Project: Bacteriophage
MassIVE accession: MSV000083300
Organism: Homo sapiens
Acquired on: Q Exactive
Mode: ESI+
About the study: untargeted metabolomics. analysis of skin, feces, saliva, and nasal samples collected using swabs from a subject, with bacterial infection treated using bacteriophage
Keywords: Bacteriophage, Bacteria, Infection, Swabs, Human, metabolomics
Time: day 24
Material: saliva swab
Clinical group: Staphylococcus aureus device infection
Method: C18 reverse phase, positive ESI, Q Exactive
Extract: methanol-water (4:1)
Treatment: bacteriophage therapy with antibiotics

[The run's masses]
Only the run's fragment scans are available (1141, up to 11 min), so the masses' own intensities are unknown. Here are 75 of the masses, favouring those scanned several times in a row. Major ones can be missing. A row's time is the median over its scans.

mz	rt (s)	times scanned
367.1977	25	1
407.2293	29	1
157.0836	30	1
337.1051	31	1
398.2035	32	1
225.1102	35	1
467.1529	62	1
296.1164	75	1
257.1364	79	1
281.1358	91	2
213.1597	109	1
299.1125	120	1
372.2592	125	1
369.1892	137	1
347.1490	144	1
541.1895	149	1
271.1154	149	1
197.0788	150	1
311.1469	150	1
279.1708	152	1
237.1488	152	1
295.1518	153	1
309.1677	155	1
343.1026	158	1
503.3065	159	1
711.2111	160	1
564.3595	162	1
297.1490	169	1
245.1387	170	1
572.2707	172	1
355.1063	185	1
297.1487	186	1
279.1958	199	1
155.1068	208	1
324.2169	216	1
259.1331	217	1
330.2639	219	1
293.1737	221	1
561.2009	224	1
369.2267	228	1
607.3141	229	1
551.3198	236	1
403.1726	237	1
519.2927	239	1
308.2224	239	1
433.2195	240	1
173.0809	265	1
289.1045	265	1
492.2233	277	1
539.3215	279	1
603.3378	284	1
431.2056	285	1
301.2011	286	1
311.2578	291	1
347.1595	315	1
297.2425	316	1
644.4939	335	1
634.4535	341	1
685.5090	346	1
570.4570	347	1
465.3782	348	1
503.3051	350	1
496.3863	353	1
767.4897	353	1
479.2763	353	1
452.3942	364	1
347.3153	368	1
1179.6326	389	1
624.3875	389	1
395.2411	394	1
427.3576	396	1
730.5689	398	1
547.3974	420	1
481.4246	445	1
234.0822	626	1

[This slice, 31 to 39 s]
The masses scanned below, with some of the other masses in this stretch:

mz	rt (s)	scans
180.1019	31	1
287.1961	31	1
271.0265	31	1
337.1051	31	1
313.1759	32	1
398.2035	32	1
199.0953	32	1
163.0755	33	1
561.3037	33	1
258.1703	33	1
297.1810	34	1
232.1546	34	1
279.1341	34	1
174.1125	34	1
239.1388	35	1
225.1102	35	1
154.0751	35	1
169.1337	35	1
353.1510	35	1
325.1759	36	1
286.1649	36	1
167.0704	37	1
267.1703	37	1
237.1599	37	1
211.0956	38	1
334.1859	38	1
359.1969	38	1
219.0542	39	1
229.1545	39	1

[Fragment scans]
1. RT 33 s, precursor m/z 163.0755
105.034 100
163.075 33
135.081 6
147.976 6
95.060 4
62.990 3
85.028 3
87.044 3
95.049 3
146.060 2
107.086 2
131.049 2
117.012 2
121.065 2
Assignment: Ion formula C10H11O2+; adduct and structure open.
Candidates for C10H10O2 [M+H]+, with the chance of each:
Allyl benzoate, C=CCOC(=O)c1ccccc1: 0.20
Benzoylacetone, CC(=O)CC(=O)c1ccccc1: 0.10
cyclopropyl benzoate, O=C(OC1CC1)c1ccccc1: 0.06
none of these: 0.64
Peak assignments:
m/z 105.034 C7H5O+ (loss of C3H6O)
m/z 135.081 C9H11O+ (loss of CO)
m/z 163.075 C10H11O2+ (precursor)

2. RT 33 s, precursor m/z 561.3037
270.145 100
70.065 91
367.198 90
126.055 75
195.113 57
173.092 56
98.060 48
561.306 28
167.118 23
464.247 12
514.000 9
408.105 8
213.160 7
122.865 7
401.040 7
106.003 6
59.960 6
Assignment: Likely formula C27H40N6O7 ([M+H]+, ion C27H41N6O7+).
Candidates for C27H40N6O7 [M+H]+, with the chance of each:
O=C(O)CNC(=O)C1CCCN1C(=O)C1CCCN1C(=O)C1CCCN1C(=O)C1CCCN1C(=O)C1CCCN1 (in silico): 0.20
O=C(O)C1CCCN1C(=O)CNC(=O)C1CCCN1C(=O)C1CCCN1C(=O)C1CCCN1C(=O)C1CCCN1 (in silico): 0.03
none of these: 0.77
Peak assignments:
m/z 70.065 C4H8N+
m/z 98.060 C5H8NO+
m/z 126.055 C6H8NO2+
m/z 167.118 C9H15N2O+
m/z 173.092 C7H13N2O3+
m/z 195.113 C10H15N2O2+
m/z 213.160 C11H21N2O2+
m/z 270.145 C12H20N3O4+
m/z 367.198 C17H27N4O5+
m/z 561.306 C27H41N6O7+ (precursor)

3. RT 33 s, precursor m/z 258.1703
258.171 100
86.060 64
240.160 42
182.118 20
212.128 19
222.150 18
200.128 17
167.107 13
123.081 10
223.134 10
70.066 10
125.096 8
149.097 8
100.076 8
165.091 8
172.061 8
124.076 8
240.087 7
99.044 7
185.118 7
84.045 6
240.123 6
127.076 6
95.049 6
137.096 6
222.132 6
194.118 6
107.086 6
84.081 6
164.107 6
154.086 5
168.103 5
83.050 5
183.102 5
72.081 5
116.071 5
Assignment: Best ion formula, uncertain: C13H24NO4+.
Peak assignments:
m/z 70.066 C4H8N+
m/z 72.081 C4H10N+
m/z 83.050 C5H7O+
m/z 84.045 C4H6NO+
m/z 84.081 C5H10N+
m/z 86.060 C4H8NO+
m/z 95.049 C6H7O+
m/z 99.044 C5H7O2+
m/z 100.076 C5H10NO+
m/z 107.086 C8H11+
m/z 116.071 C5H10NO2+
m/z 123.081 C8H11O+
m/z 124.076 C7H10NO+
m/z 125.096 C8H13O+
m/z 127.076 C7H11O2+
m/z 137.096 C9H13O+
m/z 149.097 C10H13O+
m/z 154.086 C8H12NO2+
m/z 164.107 C10H14NO+
m/z 165.091 C10H13O2+
m/z 167.107 C10H15O2+ (loss of C3H9NO2)
m/z 168.103 C9H14NO2+ (loss of C4H10O2)
m/z 172.061 C7H10NO4+ (loss of C6H14)
m/z 182.118 C10H16NO2+ (loss of C3H8O2)
m/z 183.102 C10H15O3+ (loss of C3H9NO)
m/z 185.118 C10H17O3+ (loss of C3H7NO)
m/z 194.118 C11H16NO2+
m/z 200.128 C10H18NO3+ (loss of C3H6O)
m/z 212.128 C11H18NO3+ (loss of C2H6O)
m/z 223.134 C13H19O3+ (loss of H2O + NH3)
m/z 240.160 C13H22NO3+ (loss of H2O)
m/z 258.171 C13H24NO4+ (precursor)

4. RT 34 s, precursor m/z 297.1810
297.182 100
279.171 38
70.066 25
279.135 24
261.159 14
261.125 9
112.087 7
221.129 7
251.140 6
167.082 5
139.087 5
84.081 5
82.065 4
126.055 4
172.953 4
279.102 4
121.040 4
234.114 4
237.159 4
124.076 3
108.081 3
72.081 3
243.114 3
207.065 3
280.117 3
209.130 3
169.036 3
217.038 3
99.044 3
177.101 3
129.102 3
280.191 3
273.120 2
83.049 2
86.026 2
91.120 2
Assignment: Likely formula C15H24N2O4 ([M+H]+, ion C15H25N2O4+).
Peak assignments:
m/z 70.066 C4H8N+
m/z 72.081 C4H10N+
m/z 82.065 C5H8N+
m/z 83.049 C5H7O+
m/z 84.081 C5H10N+
m/z 99.044 C5H7O2+
m/z 108.081 C7H10N+
m/z 121.040 C6H5N2O+
m/z 124.076 C7H10NO+
m/z 126.055 C6H8NO2+
m/z 129.102 C6H13N2O+
m/z 139.087 C7H11N2O+
m/z 167.082 C8H11N2O2+
m/z 221.129 C12H17N2O2+ (loss of C3H8O2)
m/z 234.114 C13H16NO3+
m/z 237.159 C13H21N2O2+ (loss of C2H4O2)
m/z 251.140 C13H19N2O3+ (loss of C2H6O)
m/z 279.171 C15H23N2O3+ (loss of H2O)
m/z 297.182 C15H25N2O4+ (precursor)

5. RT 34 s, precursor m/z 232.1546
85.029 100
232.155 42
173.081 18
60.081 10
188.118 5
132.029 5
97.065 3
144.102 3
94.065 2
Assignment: Ion formula C11H22NO4+; adduct and structure open. Class: Fatty Acyls.
Peak assignments:
m/z 60.081 C3H10N+
m/z 85.029 C4H5O2+
m/z 132.029 C4H6NO4+
m/z 173.081 C8H13O4+ (loss of C3H9N)
m/z 232.155 C11H22NO4+ (precursor)

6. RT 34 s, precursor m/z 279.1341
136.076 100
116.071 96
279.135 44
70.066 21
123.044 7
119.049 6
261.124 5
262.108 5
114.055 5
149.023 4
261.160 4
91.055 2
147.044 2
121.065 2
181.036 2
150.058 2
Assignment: C14H18N2O4, seen as [M+H]+. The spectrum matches tyrosyl-proline, NC(Cc1ccc(O)cc1)C(=O)N1CCCC1C(=O)O (MSI level 2). Regioisomers cannot be ruled out by MS2.
Peak assignments:
m/z 70.066 C4H8N+ pyrrolinium (proline/pyrrolidine immonium)
m/z 91.055 C7H7+ benzyl/tropylium
m/z 114.055 C5H8NO2+ (piece *N1CCCC1C(=O)O)
m/z 116.071 C5H10NO2+ (piece *N1CCCC1C(=O)O)
m/z 119.049 C8H7O+
m/z 121.065 C8H9O+
m/z 136.076 C8H10NO+ tyrosine immonium
m/z 147.044 C9H7O2+
m/z 262.108 C14H16NO4+ (loss of NH3)
m/z 279.135 C14H19N2O4+ (precursor)

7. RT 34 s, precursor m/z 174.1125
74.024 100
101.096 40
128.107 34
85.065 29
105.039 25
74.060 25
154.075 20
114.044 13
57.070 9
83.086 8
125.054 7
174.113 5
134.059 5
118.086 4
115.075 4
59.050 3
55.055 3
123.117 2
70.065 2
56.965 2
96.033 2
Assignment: Likely formula C8H15NO3 ([M+H]+, ion C8H16NO3+). Class: Carboxylic acids and derivatives.
Candidates for C8H15NO3 [M+H]+, with the chance of each:
2-amino-4-oxooctanoic acid, CCCCC(=O)CC(N)C(=O)O: 0.24
CC(C)CC(=O)CC(N)C(=O)O (in silico): 0.06
none of these: 0.70
Peak assignments:
m/z 57.070 C4H9+
m/z 74.024 C2H4NO2+
m/z 74.060 C3H8NO+
m/z 83.086 C6H11+ (loss of C2H5NO3)
m/z 85.065 C5H9O+ (loss of C3H7NO2)
m/z 101.096 C6H13O+ (loss of C2H3NO2)
m/z 128.107 C7H14NO+ (loss of CH2O2)
m/z 174.113 C8H16NO3+ (precursor)

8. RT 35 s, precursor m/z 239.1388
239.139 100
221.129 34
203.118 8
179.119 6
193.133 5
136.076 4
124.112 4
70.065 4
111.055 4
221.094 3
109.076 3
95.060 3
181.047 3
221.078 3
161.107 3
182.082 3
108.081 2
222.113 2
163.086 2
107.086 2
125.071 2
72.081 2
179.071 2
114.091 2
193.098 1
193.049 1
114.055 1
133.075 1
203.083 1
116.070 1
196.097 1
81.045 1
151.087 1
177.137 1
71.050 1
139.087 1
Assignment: Best ion formula, uncertain: C12H19N2O3+.
Peak assignments:
m/z 70.065 C4H8N+
m/z 72.081 C4H10N+
m/z 95.060 C5H7N2+
m/z 107.086 C8H11+
m/z 108.081 C7H10N+
m/z 109.076 C6H9N2+
m/z 111.055 C5H7N2O+
m/z 114.091 C6H12NO+
m/z 124.112 C8H14N+
m/z 125.071 C6H9N2O+
m/z 136.076 C8H10NO+
m/z 161.107 C10H13N2+ (loss of C2H6O3)
m/z 163.086 C9H11N2O+ (loss of C3H8O2)
m/z 179.071 C10H11O3+ (loss of C2H8N2)
m/z 179.119 C10H15N2O+ (loss of C2H4O2)
m/z 182.082 C9H12NO3+ (loss of C3H7N)
m/z 193.098 C10H13N2O2+ (loss of C2H6O)
m/z 193.133 C11H17N2O+ (loss of CH2O2)
m/z 203.118 C12H15N2O+ (loss of 2 H2O)
m/z 221.129 C12H17N2O2+ (loss of H2O)
m/z 222.113 C12H16NO3+ (loss of NH3)
m/z 239.139 C12H19N2O3+ (precursor)

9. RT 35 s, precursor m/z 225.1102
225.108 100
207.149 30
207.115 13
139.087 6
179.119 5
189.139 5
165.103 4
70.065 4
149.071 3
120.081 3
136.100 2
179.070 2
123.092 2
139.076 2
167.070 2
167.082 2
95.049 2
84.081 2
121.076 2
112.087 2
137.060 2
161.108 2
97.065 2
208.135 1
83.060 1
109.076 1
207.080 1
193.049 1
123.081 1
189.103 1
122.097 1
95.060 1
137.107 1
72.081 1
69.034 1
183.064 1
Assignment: Low-mass fragments fit 167.082 C8H11N2O2+, 165.103 C9H13N2O+, 161.108 C10H13N2+, 123.092 C7H11N2+, 121.076 C7H9N2+, 120.081 C8H10N+, 112.087 C5H10N3+, 84.081 C5H10N+, 70.065 C4H8N+.

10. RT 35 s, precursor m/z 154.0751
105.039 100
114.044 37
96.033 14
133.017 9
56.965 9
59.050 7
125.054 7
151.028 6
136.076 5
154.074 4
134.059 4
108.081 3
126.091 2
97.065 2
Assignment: Low-mass fragments fit 59.050 C3H7O+.

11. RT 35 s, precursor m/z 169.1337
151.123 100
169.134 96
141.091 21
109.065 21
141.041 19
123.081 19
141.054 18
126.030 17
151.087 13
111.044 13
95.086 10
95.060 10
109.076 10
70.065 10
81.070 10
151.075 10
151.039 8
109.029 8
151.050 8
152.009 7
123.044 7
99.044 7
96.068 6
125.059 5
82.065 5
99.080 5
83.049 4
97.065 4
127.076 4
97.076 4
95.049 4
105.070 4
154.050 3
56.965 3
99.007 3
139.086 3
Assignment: Likely formula C9H16N2O ([M+H]+, ion C9H17N2O+).
Peak assignments:
m/z 70.065 C4H8N+ (loss of C5H9NO)
m/z 81.070 C6H9+ (loss of C3H8N2O)
m/z 82.065 C5H8N+ (loss of C4H9NO)
m/z 83.049 C5H7O+ (loss of C4H10N2)
m/z 95.060 C5H7N2+ (loss of C4H10O)
m/z 95.086 C7H11+ (loss of C2H6N2O)
m/z 97.065 C6H9O+ (loss of C3H8N2)
m/z 99.080 C6H11O+ (loss of C3H6N2)
m/z 109.065 C7H9O+ (loss of C2H8N2)
m/z 109.076 C6H9N2+ (loss of C3H8O)
m/z 123.081 C8H11O+ (loss of CH6N2)
m/z 151.123 C9H15N2+ (loss of H2O)
m/z 169.134 C9H17N2O+ (precursor)

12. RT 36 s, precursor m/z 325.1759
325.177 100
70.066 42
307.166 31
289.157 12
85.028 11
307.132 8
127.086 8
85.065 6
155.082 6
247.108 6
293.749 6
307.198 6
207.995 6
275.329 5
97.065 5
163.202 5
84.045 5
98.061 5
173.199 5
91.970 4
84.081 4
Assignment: Best ion formula, uncertain: C16H25N2O5+.
Peak assignments:
m/z 70.066 C4H8N+
m/z 84.045 C4H6NO+
m/z 84.081 C5H10N+
m/z 85.028 C4H5O2+
m/z 85.065 C5H9O+
m/z 97.065 C6H9O+
m/z 98.061 C5H8NO+
m/z 127.086 C6H11N2O+
m/z 155.082 C7H11N2O2+
m/z 247.108 C13H15N2O3+
m/z 307.166 C16H23N2O4+ (loss of H2O)
m/z 325.177 C16H25N2O5+ (precursor)

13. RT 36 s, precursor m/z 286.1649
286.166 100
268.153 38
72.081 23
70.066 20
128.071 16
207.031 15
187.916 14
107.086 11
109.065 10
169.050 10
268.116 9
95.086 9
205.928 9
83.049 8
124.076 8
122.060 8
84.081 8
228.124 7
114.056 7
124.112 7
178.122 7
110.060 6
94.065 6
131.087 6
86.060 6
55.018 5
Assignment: Likely formula C14H23NO5 ([M+H]+, ion C14H24NO5+).
Peak assignments:
m/z 55.018 C3H3O+
m/z 70.066 C4H8N+
m/z 72.081 C4H10N+
m/z 83.049 C5H7O+
m/z 84.081 C5H10N+
m/z 86.060 C4H8NO+
m/z 94.065 C6H8N+
m/z 95.086 C7H11+
m/z 107.086 C8H11+
m/z 109.065 C7H9O+
m/z 110.060 C6H8NO+
m/z 114.056 C5H8NO2+
m/z 122.060 C7H8NO+
m/z 124.076 C7H10NO+
m/z 124.112 C8H14N+
m/z 128.071 C6H10NO2+
m/z 131.087 C10H11+
m/z 169.050 C8H9O4+
m/z 178.122 C11H16NO+
m/z 228.124 C11H18NO4+ (loss of C3H6O)
m/z 286.166 C14H24NO5+ (precursor)

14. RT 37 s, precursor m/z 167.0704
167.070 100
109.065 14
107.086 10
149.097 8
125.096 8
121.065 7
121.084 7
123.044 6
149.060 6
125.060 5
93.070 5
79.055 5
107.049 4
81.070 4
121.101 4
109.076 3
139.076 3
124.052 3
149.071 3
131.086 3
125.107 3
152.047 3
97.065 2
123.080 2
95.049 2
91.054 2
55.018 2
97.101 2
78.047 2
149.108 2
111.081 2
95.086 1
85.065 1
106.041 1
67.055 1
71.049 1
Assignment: Ion formula C9H11O3+; adduct and structure open. May be an in-source fragment.
Peak assignments:
m/z 55.018 C3H3O+
m/z 67.055 C5H7+
m/z 71.049 C4H7O+ (loss of C5H4O2)
m/z 78.047 C6H6+•
m/z 79.055 C6H7+ (loss of C3H4O3)
m/z 81.070 C6H9+ (loss of C3H2O3)
m/z 85.065 C5H9O+ (loss of C4H2O2)
m/z 91.054 C7H7+ (loss of C2H4O3)
m/z 93.070 C7H9+ (loss of C2H2O3)
m/z 95.049 C6H7O+ (loss of C3H4O2)
m/z 95.086 C7H11+ (loss of C2O3)
m/z 97.065 C6H9O+ (loss of C3H2O2)
m/z 106.041 C7H6O+•
m/z 107.049 C7H7O+ (loss of C2H4O2)
m/z 109.065 C7H9O+ (loss of C2H2O2)
m/z 111.081 C7H11O+ (loss of C2O2)
m/z 121.065 C8H9O+ (loss of CH2O2)
m/z 123.044 C7H7O2+ (loss of C2H4O)
m/z 123.080 C8H11O+ (loss of CO2)
m/z 124.052 C7H8O2+•
m/z 125.060 C7H9O2+ (loss of C2H2O)
m/z 139.076 C8H11O2+ (loss of CO)
m/z 149.060 C9H9O2+ (loss of H2O)
m/z 152.047 C8H8O3+•
m/z 167.070 C9H11O3+ (precursor)

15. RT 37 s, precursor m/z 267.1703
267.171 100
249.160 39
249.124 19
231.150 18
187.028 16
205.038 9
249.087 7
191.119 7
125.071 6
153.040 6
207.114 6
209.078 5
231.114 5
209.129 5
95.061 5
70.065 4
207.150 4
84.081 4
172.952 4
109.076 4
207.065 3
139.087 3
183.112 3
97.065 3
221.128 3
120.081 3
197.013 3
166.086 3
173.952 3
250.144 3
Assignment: Best ion formula, uncertain: C14H23N2O3+.
Peak assignments:
m/z 70.065 C4H8N+
m/z 84.081 C5H10N+
m/z 95.061 C5H7N2+
m/z 97.065 C6H9O+
m/z 109.076 C6H9N2+
m/z 120.081 C8H10N+
m/z 125.071 C6H9N2O+
m/z 139.087 C7H11N2O+
m/z 166.086 C9H12NO2+
m/z 183.112 C9H15N2O2+ (loss of C5H8O)
m/z 191.119 C11H15N2O+ (loss of C3H8O2)
m/z 207.114 C11H15N2O2+ (loss of C3H8O)
m/z 207.150 C12H19N2O+ (loss of C2H4O2)
m/z 209.129 C11H17N2O2+ (loss of C3H6O)
m/z 221.128 C12H17N2O2+ (loss of C2H6O)
m/z 231.150 C14H19N2O+ (loss of 2 H2O)
m/z 249.160 C14H21N2O2+ (loss of H2O)
m/z 250.144 C14H20NO3+ (loss of NH3)
m/z 267.171 C14H23N2O3+ (precursor)

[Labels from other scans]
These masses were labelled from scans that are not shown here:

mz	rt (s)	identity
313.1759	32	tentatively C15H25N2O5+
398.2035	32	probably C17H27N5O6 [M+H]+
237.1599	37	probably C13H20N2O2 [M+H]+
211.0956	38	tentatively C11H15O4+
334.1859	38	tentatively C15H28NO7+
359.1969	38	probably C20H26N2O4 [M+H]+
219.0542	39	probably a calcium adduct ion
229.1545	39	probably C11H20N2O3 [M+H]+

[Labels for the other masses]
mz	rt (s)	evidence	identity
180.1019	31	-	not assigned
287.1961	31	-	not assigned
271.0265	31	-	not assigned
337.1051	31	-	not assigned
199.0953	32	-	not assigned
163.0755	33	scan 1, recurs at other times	C10H11O2+ (perhaps background, or a peak's tail)
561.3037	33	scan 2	probably C27H40N6O7 [M+H]+
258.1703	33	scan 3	tentatively C13H24NO4+
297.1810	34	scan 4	probably C15H24N2O4 [M+H]+
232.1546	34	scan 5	C11H22NO4+
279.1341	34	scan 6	putatively tyrosyl-proline, C14H18N2O4 [M+H]+
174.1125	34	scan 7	probably C8H15NO3 [M+H]+
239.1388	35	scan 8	tentatively C12H19N2O3+
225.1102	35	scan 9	not assigned
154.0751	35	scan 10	not assigned
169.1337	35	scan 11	probably C9H16N2O [M+H]+
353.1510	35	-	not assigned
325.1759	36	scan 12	tentatively C16H25N2O5+
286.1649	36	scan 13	probably C14H23NO5 [M+H]+
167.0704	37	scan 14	C9H11O3+
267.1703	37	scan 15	tentatively C14H23N2O3+